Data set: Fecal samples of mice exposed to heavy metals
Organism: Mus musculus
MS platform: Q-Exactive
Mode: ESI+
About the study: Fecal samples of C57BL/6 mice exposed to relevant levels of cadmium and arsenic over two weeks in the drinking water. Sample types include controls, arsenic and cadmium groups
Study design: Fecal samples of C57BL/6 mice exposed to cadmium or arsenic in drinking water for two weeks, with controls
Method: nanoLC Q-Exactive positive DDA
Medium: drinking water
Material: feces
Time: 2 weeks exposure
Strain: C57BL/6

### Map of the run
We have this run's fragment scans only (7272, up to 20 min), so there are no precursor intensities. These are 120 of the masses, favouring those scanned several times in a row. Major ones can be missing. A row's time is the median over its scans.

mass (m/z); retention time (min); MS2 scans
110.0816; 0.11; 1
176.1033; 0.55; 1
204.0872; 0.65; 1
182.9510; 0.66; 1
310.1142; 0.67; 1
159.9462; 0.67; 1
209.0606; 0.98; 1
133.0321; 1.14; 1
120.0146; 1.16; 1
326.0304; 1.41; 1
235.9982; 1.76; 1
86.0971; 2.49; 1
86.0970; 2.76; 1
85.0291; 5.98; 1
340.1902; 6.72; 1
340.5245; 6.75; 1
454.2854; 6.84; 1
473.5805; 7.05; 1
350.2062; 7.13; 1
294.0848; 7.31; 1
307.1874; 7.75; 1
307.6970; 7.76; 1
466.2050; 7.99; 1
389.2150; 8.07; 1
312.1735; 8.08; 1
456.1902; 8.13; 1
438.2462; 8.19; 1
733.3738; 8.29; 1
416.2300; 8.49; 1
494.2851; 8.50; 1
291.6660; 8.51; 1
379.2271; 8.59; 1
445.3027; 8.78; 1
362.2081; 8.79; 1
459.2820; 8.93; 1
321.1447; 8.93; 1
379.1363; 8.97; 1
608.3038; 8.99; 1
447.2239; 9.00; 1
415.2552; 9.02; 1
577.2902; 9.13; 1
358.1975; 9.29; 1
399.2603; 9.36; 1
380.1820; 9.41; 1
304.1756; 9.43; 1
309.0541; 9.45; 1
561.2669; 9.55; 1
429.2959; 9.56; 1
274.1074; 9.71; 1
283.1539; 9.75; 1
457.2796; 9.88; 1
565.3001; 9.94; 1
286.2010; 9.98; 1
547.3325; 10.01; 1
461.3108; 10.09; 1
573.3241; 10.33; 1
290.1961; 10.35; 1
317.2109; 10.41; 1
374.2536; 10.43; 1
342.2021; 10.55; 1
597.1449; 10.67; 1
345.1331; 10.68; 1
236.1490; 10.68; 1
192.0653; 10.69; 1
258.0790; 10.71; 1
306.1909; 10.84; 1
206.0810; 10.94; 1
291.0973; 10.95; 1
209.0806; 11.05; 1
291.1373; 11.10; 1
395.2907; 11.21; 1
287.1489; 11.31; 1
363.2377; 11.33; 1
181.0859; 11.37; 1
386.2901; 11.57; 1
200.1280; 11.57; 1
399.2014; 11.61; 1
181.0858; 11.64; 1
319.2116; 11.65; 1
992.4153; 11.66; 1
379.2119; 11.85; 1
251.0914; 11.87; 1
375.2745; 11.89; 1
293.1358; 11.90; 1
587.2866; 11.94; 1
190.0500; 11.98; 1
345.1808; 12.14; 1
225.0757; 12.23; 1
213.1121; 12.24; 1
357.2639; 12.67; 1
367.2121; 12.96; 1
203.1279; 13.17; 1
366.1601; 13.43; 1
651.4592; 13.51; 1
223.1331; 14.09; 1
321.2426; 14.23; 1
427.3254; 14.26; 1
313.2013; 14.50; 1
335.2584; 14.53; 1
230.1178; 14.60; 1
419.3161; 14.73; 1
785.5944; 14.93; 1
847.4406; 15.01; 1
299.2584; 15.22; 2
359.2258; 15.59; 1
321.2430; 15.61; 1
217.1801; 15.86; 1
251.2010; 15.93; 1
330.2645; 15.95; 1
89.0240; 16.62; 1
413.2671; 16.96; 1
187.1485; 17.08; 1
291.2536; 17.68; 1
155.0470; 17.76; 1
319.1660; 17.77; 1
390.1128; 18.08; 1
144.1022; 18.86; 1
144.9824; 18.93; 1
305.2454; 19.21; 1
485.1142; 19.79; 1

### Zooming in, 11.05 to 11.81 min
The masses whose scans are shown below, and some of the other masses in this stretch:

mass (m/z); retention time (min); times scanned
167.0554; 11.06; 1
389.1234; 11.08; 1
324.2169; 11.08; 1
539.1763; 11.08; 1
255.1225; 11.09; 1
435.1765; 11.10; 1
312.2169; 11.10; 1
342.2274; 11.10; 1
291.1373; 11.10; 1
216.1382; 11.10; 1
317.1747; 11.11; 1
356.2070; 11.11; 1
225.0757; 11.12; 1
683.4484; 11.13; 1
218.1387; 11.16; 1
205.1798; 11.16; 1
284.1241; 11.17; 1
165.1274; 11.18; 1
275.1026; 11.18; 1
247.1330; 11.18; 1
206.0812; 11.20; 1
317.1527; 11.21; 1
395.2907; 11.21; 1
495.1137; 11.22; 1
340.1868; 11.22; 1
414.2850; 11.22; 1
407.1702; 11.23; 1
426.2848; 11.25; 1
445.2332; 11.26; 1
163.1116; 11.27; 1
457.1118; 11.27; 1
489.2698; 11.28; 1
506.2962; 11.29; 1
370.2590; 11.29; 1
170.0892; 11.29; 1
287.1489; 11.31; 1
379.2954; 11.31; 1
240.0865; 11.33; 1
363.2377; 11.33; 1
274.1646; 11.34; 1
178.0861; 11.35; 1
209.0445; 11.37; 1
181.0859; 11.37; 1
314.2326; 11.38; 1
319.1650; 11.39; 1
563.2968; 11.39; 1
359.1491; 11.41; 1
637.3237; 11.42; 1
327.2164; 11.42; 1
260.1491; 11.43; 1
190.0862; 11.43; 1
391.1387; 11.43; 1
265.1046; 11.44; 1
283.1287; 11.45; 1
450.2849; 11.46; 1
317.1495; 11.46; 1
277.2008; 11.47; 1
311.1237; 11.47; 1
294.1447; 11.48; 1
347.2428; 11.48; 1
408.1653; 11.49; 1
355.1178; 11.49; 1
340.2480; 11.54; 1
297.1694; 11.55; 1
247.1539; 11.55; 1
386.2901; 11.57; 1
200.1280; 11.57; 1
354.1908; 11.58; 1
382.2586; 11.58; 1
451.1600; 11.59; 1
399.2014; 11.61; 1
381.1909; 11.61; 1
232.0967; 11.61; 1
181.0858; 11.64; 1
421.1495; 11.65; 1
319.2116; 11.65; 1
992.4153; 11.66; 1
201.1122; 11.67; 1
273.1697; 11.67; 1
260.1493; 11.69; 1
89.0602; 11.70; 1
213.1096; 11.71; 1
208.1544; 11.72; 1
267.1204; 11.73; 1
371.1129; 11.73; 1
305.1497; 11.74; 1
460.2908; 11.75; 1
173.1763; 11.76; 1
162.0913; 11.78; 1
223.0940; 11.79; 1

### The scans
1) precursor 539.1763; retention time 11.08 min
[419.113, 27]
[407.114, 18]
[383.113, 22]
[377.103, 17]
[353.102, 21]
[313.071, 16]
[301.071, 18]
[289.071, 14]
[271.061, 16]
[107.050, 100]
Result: Ion C25H31O13+, likely [M+H]+ of C25H30O13; structure open. Confidence 0.97.
Peaks: m/z 107.050 C7H7O+ | m/z 271.061 C15H11O5+ | m/z 289.071 C15H13O6+ | m/z 301.071 C16H13O6+ | m/z 313.071 C17H13O6+ | m/z 377.103 C22H17O6+ | m/z 407.114 C23H19O7+ | m/z 419.113 C24H19O7+

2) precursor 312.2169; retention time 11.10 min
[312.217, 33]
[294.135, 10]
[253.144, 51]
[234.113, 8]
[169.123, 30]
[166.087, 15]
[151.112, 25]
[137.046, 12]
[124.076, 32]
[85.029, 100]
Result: Level 3: CAR 10:2 | C17H29NO4 | [M+H]+. The chain is known only by its carbons and double bonds.
Peaks: m/z 85.029 C4H5O2+ | m/z 124.076 C7H10NO+ | m/z 151.112 C10H15O+ | m/z 166.087 C9H12NO2+ | m/z 169.123 C10H17O2+ | m/z 253.144 C14H21O4+ | m/z 312.217 precursor

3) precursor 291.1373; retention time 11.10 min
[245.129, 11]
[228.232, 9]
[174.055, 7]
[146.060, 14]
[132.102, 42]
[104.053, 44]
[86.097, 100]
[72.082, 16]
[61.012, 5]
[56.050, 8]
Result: Ion C12H23N2O4S+, likely [M+H]+ of C12H22N2O4S; structure open. Confidence 0.98. Likely class: Carboxylic acids and derivatives.
Peaks: m/z 56.050 C3H6N+ | m/z 61.012 C2H5S+ | m/z 72.082 C4H10N+ | m/z 86.097 C5H12N+ | m/z 104.053 C4H10NS+ | m/z 132.102 C6H14NO2+ | m/z 146.060 C9H8NO+

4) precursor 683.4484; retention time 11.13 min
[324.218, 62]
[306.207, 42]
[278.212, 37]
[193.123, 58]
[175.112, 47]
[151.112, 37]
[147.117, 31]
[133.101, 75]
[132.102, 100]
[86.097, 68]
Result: Composition C36H63N2O10+; not identified further. Confidence 0.99. Likely class: Carboxylic acids and derivatives.
Peaks: m/z 86.097 C5H12N+ | m/z 132.102 C6H14NO2+ | m/z 133.101 C10H13+ | m/z 147.117 C11H15+ | m/z 151.112 C10H15O+ | m/z 175.112 C12H15O+ | m/z 193.123 C12H17O2+ | m/z 278.212 C17H28NO2+ | m/z 306.207 C18H28NO3+ | m/z 324.218 C18H30NO4+

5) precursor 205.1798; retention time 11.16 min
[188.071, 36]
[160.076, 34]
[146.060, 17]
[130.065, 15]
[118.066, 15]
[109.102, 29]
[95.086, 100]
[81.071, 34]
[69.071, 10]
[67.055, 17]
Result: Ion C11H25O3+, likely [M+H]+ of C11H24O3; structure open. Confidence 0.98. Likely class: Fatty Acyls.
Peaks: m/z 67.055 C5H7+ | m/z 69.071 C5H9+ | m/z 81.071 C6H9+ | m/z 95.086 C7H11+ | m/z 109.102 C8H13+

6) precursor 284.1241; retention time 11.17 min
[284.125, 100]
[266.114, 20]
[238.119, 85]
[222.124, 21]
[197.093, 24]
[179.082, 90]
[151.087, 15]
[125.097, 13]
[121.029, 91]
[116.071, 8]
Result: Ion C12H18N3O5+, likely [M+H]+ of C12H17N3O5; structure open. Confidence 0.78.
Peaks: m/z 116.071 C5H10NO2+ | m/z 121.029 C7H5O2+ | m/z 125.097 C8H13O+ | m/z 151.087 C8H11N2O+ | m/z 179.082 C9H11N2O2+ | m/z 197.093 C9H13N2O3+ | m/z 222.124 C11H16N3O2+ | m/z 238.119 C11H16N3O3+ | m/z 266.114 C12H16N3O4+ | m/z 284.125 precursor

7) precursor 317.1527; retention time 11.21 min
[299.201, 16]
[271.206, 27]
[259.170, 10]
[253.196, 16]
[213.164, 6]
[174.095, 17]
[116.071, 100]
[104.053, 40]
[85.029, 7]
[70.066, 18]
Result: Ion C14H25N2O4S+, likely [M+H]+ of C14H24N2O4S; structure open. Confidence 0.95.
Peaks: m/z 70.066 C4H8N+ | m/z 85.029 C4H5O2+ | m/z 104.053 C4H10NS+ | m/z 116.071 C5H10NO2+ | m/z 174.095 C8H16NOS+

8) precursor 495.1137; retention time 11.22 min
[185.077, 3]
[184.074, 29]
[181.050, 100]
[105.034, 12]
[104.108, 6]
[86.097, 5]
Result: Composition C22H23O13+; not identified further. Confidence 0.99.
Peaks: m/z 105.034 C7H5O+ | m/z 181.050 C9H9O4+

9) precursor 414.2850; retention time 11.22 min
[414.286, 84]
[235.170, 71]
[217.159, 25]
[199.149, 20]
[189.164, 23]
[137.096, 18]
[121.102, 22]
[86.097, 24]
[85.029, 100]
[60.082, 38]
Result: Fragments are those of a acylcarnitine. Mass fits CAR 15:2;O2, C22H39NO6, as [M+H]+.
Peaks: m/z 60.082 C3H10N+ | m/z 85.029 C4H5O2+ | m/z 86.097 C5H12N+ | m/z 121.102 C9H13+ | m/z 137.096 C9H13O+ | m/z 189.164 C14H21+ | m/z 199.149 C15H19+ | m/z 217.159 C15H21O+ | m/z 235.170 C15H23O2+ | m/z 414.286 precursor

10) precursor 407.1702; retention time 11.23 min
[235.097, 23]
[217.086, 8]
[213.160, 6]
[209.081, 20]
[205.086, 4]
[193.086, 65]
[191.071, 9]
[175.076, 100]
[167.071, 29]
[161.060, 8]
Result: Ion C21H27O8+, likely [M+H]+ of C21H26O8; structure open. Confidence 0.94.
Peaks: m/z 161.060 C10H9O2+ | m/z 167.071 C9H11O3+ | m/z 175.076 C11H11O2+ | m/z 191.071 C11H11O3+ | m/z 193.086 C11H13O3+ | m/z 205.086 C12H13O3+ | m/z 209.081 C11H13O4+ | m/z 217.086 C13H13O3+ | m/z 235.097 C13H15O4+

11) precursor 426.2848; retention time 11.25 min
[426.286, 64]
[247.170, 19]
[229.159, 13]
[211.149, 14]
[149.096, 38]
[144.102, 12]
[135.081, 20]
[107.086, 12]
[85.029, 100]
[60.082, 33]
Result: CAR 16:3;O2, C23H39NO6, [M+H]+; acylcarnitine by its class-specific fragments.
Peaks: m/z 60.082 C3H10N+ | m/z 85.029 C4H5O2+ | m/z 107.086 C8H11+ | m/z 135.081 C9H11O+ | m/z 144.102 C7H14NO2+ | m/z 149.096 C10H13O+ | m/z 211.149 C16H19+ | m/z 229.159 C16H21O+ | m/z 247.170 C16H23O2+ | m/z 426.286 precursor

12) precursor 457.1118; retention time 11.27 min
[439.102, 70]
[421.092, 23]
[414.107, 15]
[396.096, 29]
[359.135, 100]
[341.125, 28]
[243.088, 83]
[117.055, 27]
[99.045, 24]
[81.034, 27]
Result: C17H21N4O9P, seen as [M+H]+. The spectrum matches flavin mononucleotide, O=c1[nH]c(=O)nc2n(CC(O)C(O)C(O)COP(=O)(O)O)c3cc(C)c(C)cc3nc1-2 (MSI level 2). Compound class: Flavin nucleotides.
Peaks: m/z 81.034 C5H5O+ | m/z 99.045 C5H7O2+ | m/z 117.055 C5H9O3+ | m/z 359.135 C17H19N4O5+ | m/z 396.096 C16H19N3O7P+ | m/z 414.107 C16H21N3O8P+ | m/z 421.092 C17H18N4O7P+ | m/z 439.102 C17H20N4O8P+

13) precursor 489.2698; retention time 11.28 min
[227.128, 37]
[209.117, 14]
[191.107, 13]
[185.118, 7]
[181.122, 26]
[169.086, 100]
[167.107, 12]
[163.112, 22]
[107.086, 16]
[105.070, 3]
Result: Composition C24H41O10+; not identified further. Confidence 0.99.
Peaks: m/z 107.086 C8H11+ | m/z 163.112 C11H15O+ | m/z 167.107 C10H15O2+ | m/z 169.086 C9H13O3+ | m/z 181.122 C11H17O2+ | m/z 185.118 C10H17O3+ | m/z 191.107 C12H15O2+ | m/z 209.117 C12H17O3+ | m/z 227.128 C12H19O4+

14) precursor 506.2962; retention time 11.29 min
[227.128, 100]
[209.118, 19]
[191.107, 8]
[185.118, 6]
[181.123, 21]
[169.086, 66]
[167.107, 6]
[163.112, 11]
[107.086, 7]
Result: Tentative composition C24H44NO10+. Confidence 0.65.
Peaks: m/z 107.086 C8H11+ | m/z 163.112 C11H15O+ | m/z 167.107 C10H15O2+ | m/z 169.086 C9H13O3+ | m/z 181.123 C11H17O2+ | m/z 185.118 C10H17O3+ | m/z 191.107 C12H15O2+ | m/z 209.118 C12H17O3+ | m/z 227.128 C12H19O4+

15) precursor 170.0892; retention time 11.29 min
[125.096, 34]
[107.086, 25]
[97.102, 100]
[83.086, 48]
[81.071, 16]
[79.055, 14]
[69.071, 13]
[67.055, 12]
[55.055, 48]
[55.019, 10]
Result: Tentative composition C9H13O3+. The selected precursor is its M+1 isotope peak. Confidence 0.87.

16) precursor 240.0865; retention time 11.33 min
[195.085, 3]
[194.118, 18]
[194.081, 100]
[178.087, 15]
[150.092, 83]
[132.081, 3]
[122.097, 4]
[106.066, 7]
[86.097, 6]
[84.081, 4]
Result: Ion C11H14NO5+, likely [M+H]+ of C11H13NO5; structure open. Confidence 0.86.
Peaks: m/z 106.066 C7H8N+ | m/z 150.092 C9H12NO+ | m/z 178.087 C10H12NO2+ | m/z 194.081 C10H12NO3+

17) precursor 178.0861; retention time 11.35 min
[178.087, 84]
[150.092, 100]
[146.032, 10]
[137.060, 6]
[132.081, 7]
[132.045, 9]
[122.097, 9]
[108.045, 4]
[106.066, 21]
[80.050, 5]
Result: Composition C10H12NO2+; not identified further. Confidence 1.00.
Peaks: m/z 80.050 C5H6N+ | m/z 106.066 C7H8N+ | m/z 122.097 C8H12N+ | m/z 132.045 C8H6NO+ | m/z 132.081 C9H10N+ | m/z 137.060 C8H9O2+ | m/z 150.092 C9H12NO+ | m/z 178.087 precursor

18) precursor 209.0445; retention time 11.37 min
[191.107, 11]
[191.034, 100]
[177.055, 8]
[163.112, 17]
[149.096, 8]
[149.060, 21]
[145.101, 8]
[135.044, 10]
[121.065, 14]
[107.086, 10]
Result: Composition C10H9O5+; not identified further. Confidence 0.99.
Peaks: m/z 121.065 C8H9O+ | m/z 135.044 C8H7O2+ | m/z 191.034 C10H7O4+

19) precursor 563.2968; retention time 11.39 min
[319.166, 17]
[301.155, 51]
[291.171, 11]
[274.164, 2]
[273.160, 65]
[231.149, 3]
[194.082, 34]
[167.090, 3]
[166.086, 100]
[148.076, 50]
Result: Tentative formulas, best first: C29H43N2O9+ 0.34. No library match.

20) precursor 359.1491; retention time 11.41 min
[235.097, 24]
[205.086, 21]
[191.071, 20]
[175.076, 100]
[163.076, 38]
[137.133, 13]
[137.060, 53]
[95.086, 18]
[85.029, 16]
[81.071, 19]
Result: Composition C20H23O6+; not identified further. Confidence 1.00.
Peaks: m/z 81.071 C6H9+ | m/z 85.029 C4H5O2+ | m/z 95.086 C7H11+ | m/z 137.060 C8H9O2+ | m/z 137.133 C10H17+ | m/z 163.076 C10H11O2+ | m/z 175.076 C11H11O2+ | m/z 191.071 C11H11O3+ | m/z 205.086 C12H13O3+ | m/z 235.097 C13H15O4+

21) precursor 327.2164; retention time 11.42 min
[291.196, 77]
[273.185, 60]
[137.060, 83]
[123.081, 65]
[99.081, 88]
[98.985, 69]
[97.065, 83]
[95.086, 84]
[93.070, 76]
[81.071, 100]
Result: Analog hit: FA 18:3;O2 | [M+H-H2O]+ | delta +34.0055 | +H2O2. 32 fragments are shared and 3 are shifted. Ion formula C18H31O5+. The formula is firmer than the structure.
Peaks: m/z 81.071 C6H9+ | m/z 93.070 C7H9+ | m/z 95.086 C7H11+ | m/z 97.065 C6H9O+ | m/z 123.081 C8H11O+

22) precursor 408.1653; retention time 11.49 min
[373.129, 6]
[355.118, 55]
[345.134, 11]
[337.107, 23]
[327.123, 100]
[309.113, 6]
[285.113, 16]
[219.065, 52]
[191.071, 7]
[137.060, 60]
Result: Ion C20H26NO8+, likely [M+NH4]+ of C20H22O8; structure open. Confidence 0.96.
Peaks: m/z 137.060 C8H9O2+ | m/z 191.071 C11H11O3+ | m/z 219.065 C12H11O4+ | m/z 285.113 C17H17O4+ | m/z 309.113 C19H17O4+ | m/z 327.123 C19H19O5+ | m/z 337.107 C20H17O5+ | m/z 345.134 C19H21O6+ | m/z 355.118 C20H19O6+ | m/z 373.129 C20H21O7+

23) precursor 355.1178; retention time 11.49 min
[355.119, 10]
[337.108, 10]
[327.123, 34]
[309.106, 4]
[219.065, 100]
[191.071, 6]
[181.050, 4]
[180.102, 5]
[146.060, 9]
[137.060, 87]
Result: Comes out with scan 22, and the two masses fit one molecule, C20H22O8, as [M+NH4]+ there and [M+H-2H2O]+ here. That would make the ion C20H19O6+.
Peaks: m/z 137.060 C8H9O2+ | m/z 181.050 C9H9O4+ | m/z 191.071 C11H11O3+ | m/z 219.065 C12H11O4+ | m/z 327.123 C19H19O5+ | m/z 337.108 C20H17O5+ | m/z 355.119 precursor

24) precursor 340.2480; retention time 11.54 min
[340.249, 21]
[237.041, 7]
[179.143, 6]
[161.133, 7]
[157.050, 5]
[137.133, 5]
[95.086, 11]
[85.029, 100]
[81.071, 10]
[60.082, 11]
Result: Level 3: CAR 12:2 | C19H33NO4 | [M+H]+.
Peaks: m/z 60.082 C3H10N+ | m/z 81.071 C6H9+ | m/z 85.029 C4H5O2+ | m/z 95.086 C7H11+ | m/z 137.133 C10H17+ | m/z 157.050 C7H9O4+ | m/z 161.133 C12H17+ | m/z 179.143 C12H19O+ | m/z 340.249 precursor

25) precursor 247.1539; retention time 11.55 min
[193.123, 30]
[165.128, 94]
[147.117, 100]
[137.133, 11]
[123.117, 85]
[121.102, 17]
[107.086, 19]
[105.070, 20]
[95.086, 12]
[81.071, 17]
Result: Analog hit: FA 12:2;O2 | [M+H]+ | delta +18.0106 | +H2O. (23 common, 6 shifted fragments) Ion formula C12H23O5+. Most simply water added: a hydrated form, or a less dehydrated ion of the same compound, position undetermined. The scaffold is a hypothesis.
Peaks: m/z 81.071 C6H9+ | m/z 95.086 C7H11+ | m/z 105.070 C8H9+ | m/z 107.086 C8H11+ | m/z 121.102 C9H13+ | m/z 123.117 C9H15+ | m/z 137.133 C10H17+ | m/z 147.117 C11H15+ | m/z 165.128 C11H17O+ | m/z 193.123 C12H17O2+

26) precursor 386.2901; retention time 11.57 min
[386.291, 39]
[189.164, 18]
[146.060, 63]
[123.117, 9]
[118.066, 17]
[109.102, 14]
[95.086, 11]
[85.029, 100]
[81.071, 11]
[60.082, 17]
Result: Lipid: CAR 14:1;O (C21H39NO5, [M+H]+).
Peaks: m/z 60.082 C3H10N+ | m/z 81.071 C6H9+ | m/z 85.029 C4H5O2+ | m/z 95.086 C7H11+ | m/z 109.102 C8H13+ | m/z 118.066 C8H8N+ | m/z 123.117 C9H15+ | m/z 146.060 C9H8NO+ | m/z 189.164 C14H21+ | m/z 386.291 precursor

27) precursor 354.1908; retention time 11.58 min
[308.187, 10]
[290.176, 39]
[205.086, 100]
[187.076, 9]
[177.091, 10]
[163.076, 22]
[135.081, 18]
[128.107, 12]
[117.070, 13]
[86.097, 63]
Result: Tentatively CCC(C)C(NC(=O)CC1CCC(=O)C1CC=CCC(=O)O)C(=O)O or a related isomer (C18H27NO6, [M+H]+). Confidence 0.51. Likely class: Carboxylic acids and derivatives.
Candidates for C18H27NO6 [M+H]+, with the chance of each: 0.28 CCC(C)C(NC(=O)CC1CCC(=O)C1CC=CCC(=O)O)C(=O)O | 0.72 not listed
Peaks: m/z 86.097 C5H12N+ | m/z 117.070 C9H9+ | m/z 128.107 C7H14NO+ | m/z 135.081 C9H11O+ | m/z 163.076 C10H11O2+ | m/z 177.091 C11H13O2+ | m/z 187.076 C12H11O2+ | m/z 205.086 C12H13O3+ | m/z 290.176 C17H24NO3+ | m/z 308.187 C17H26NO4+

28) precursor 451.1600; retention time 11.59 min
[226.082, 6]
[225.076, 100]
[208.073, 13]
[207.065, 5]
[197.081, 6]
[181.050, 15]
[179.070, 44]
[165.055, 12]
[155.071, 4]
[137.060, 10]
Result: Composition C22H27O10+; not identified further. Confidence 0.99.
Peaks: m/z 137.060 C8H9O2+ | m/z 165.055 C9H9O3+ | m/z 179.070 C10H11O3+ | m/z 181.050 C9H9O4+ | m/z 197.081 C10H13O4+ | m/z 207.065 C11H11O4+ | m/z 208.073 C11H12O4+• | m/z 225.076 C11H13O5+

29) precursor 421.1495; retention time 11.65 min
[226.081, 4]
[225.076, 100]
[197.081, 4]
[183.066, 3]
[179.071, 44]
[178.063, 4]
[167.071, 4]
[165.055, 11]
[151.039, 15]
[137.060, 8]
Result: Composition C21H25O9+; not identified further. Confidence 0.99.
Peaks: m/z 137.060 C8H9O2+ | m/z 151.039 C8H7O3+ | m/z 165.055 C9H9O3+ | m/z 179.071 C10H11O3+ | m/z 197.081 C10H13O4+ | m/z 225.076 C11H13O5+

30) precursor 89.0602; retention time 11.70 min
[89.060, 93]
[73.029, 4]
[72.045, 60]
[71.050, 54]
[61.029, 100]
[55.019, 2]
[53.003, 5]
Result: Ion C4H9O2+, likely [M+H]+ of C4H8O2; structure open. Confidence 0.81.
Candidates for C4H8O2 [M+H]+, with the chance of each: 0.23 Ethyl acetate, CCOC(C)=O | 0.06 4-Hydroxy-2-butanone, CC(=O)CCO | 0.04 Acetoin, CC(=O)C(C)O | 0.67 not listed
Peaks: m/z 61.029 C2H5O2+ | m/z 71.050 C4H7O+ | m/z 73.029 C3H5O2+ | m/z 89.060 precursor

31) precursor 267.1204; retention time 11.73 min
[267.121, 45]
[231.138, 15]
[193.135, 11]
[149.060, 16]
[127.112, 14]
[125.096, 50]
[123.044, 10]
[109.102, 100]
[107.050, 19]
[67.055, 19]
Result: Composition C12H20NaO5+; not identified further. Another ion of the same compound would help confirm this. Confidence 0.94.
Peaks: m/z 67.055 C5H7+ | m/z 107.050 C7H7O+ | m/z 109.102 C8H13+ | m/z 123.044 C7H7O2+ | m/z 125.096 C8H13O+ | m/z 127.112 C8H15O+ | m/z 149.060 C9H9O2+ | m/z 267.121 precursor

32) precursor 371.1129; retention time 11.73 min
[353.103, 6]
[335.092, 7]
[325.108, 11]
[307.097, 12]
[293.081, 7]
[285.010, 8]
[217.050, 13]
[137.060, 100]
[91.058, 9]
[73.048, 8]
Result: Composition C20H19O7+; not identified further. Confidence 1.00.
Peaks: m/z 137.060 C8H9O2+ | m/z 217.050 C12H9O4+ | m/z 293.081 C18H13O4+ | m/z 307.097 C19H15O4+ | m/z 325.108 C19H17O5+ | m/z 335.092 C20H15O5+ | m/z 353.103 C20H17O6+

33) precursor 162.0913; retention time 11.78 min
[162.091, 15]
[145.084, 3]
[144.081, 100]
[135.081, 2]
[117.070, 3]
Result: Ion C10H12NO+, likely [M+H]+ of C10H11NO; structure open. Confidence 0.98. Likely class: Indoles and derivatives.
Candidates for C10H11NO [M+H]+, with the chance of each: 0.32 Indole-3-ethanol, OCCc1c[nH]c2ccccc12 | 0.03 2-(2H-isoindol-5-yl)ethanol, OCCc1ccc2c[nH]cc2c1 | 0.65 not listed
Peaks: m/z 144.081 C10H10N+ | m/z 162.091 precursor

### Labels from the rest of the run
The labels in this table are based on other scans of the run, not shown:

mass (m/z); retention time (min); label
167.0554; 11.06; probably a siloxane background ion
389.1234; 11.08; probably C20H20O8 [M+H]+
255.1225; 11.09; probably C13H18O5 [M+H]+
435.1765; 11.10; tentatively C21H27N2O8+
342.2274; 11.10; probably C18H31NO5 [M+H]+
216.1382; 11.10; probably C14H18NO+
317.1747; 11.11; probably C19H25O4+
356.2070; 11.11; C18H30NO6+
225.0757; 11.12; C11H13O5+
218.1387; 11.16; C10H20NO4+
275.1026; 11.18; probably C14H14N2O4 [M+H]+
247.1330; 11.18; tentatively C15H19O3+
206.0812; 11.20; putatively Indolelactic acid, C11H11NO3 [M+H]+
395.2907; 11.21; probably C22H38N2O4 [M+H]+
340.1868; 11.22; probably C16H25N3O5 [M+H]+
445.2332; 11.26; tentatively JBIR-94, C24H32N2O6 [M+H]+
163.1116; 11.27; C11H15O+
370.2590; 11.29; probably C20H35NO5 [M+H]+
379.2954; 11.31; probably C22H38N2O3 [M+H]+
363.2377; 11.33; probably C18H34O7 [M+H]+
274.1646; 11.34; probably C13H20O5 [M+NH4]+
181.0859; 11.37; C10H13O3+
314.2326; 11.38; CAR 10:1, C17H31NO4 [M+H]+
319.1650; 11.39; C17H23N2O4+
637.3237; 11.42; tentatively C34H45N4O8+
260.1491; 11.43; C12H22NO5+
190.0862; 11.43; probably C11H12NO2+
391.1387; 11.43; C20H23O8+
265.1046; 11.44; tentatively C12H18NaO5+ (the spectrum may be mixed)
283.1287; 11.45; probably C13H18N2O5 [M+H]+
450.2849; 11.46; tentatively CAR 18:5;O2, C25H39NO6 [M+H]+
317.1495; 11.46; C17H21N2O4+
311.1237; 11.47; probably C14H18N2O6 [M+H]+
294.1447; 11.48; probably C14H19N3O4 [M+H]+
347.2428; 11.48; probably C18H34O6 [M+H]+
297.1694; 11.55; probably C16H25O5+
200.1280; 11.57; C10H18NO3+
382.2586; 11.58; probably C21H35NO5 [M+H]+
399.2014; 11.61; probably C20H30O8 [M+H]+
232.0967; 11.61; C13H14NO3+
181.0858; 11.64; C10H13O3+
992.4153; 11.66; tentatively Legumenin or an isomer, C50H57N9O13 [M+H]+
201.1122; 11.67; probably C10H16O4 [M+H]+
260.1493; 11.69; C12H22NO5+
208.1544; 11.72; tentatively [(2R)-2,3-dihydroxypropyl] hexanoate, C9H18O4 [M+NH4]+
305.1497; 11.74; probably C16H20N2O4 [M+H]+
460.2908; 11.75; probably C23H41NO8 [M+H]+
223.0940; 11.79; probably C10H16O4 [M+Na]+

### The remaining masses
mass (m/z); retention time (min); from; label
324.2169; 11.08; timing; probably [M+H-H2O]+ of the molecule that gives 342.2274 (C18H31NO5)
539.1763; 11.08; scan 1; probably C25H30O13 [M+H]+
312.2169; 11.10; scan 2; CAR 10:2, C17H29NO4 [M+H]+
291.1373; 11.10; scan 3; probably C12H22N2O4S [M+H]+
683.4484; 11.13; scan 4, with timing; probably [2M+H]+ of the molecule that gives 342.2274 (C18H31NO5)
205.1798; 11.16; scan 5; probably C11H24O3 [M+H]+
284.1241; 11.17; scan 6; probably C12H17N3O5 [M+H]+
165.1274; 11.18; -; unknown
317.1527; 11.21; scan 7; probably C14H24N2O4S [M+H]+
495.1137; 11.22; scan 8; C22H23O13+
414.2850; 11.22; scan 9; CAR 15:2;O2, C22H39NO6 [M+H]+
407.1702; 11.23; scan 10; probably C21H26O8 [M+H]+
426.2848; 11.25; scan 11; CAR 16:3;O2, C23H39NO6 [M+H]+
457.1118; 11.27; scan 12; putatively flavin mononucleotide, C17H21N4O9P [M+H]+
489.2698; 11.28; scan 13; C24H41O10+
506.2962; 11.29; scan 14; tentatively C24H44NO10+
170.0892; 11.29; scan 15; perhaps an isotope peak of C9H13O3+
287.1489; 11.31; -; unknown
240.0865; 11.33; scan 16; probably C11H13NO5 [M+H]+
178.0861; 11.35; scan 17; C10H12NO2+
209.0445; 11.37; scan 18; C10H9O5+
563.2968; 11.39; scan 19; unknown
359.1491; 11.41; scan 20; C20H23O6+
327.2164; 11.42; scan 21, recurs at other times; C18H31O5+ (perhaps background, or a peak's tail)
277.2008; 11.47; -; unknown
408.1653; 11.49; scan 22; probably C20H22O8 [M+NH4]+
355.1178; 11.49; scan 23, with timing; probably [M+H-2H2O]+ of the molecule that gives 408.1653 (C20H22O8)
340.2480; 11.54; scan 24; CAR 12:2, C19H33NO4 [M+H]+
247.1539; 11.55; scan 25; C12H23O5+
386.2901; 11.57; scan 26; CAR 14:1;O, C21H39NO5 [M+H]+
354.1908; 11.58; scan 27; tentatively CCC(C)C(NC(=O)CC1CCC(=O)C1CC=CCC(=O)O)C(=O)O or an isomer, C18H27NO6 [M+H]+
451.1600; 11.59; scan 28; C22H27O10+
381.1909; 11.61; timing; probably [M+H-H2O]+ of the molecule that gives 399.2014 (C20H30O8)
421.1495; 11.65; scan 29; C21H25O9+
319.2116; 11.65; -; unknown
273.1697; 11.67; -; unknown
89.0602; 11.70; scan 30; probably C4H8O2 [M+H]+
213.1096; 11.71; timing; probably [M+Na]+ of the molecule that gives 208.1544 (tentatively [(2R)-2,3-dihydroxypropyl] hexanoate)
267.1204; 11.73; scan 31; probably C12H20NaO5+
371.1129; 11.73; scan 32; C20H19O7+
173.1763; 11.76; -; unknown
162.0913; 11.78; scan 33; probably C10H11NO [M+H]+

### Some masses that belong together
- At 11.10 min, 3 masses probably come from one molecule, C18H31NO5: 342.2274 [M+H]+, 324.2169 [M+H-H2O]+ and 683.4484 [2M+H]+.
- At 11.49 min, 2 masses probably come from one molecule, C20H22O8: 408.1653 [M+NH4]+ and 355.1178 [M+H-2H2O]+.
- At 11.61 min, 2 masses probably come from one molecule, C20H30O8: 399.2014 [M+H]+ and 381.1909 [M+H-H2O]+.
- At 11.72 min, 2 masses probably come from one molecule, tentatively [(2R)-2,3-dihydroxypropyl] hexanoate (C9H18O4): 208.1544 [M+NH4]+ and 213.1096 [M+Na]+.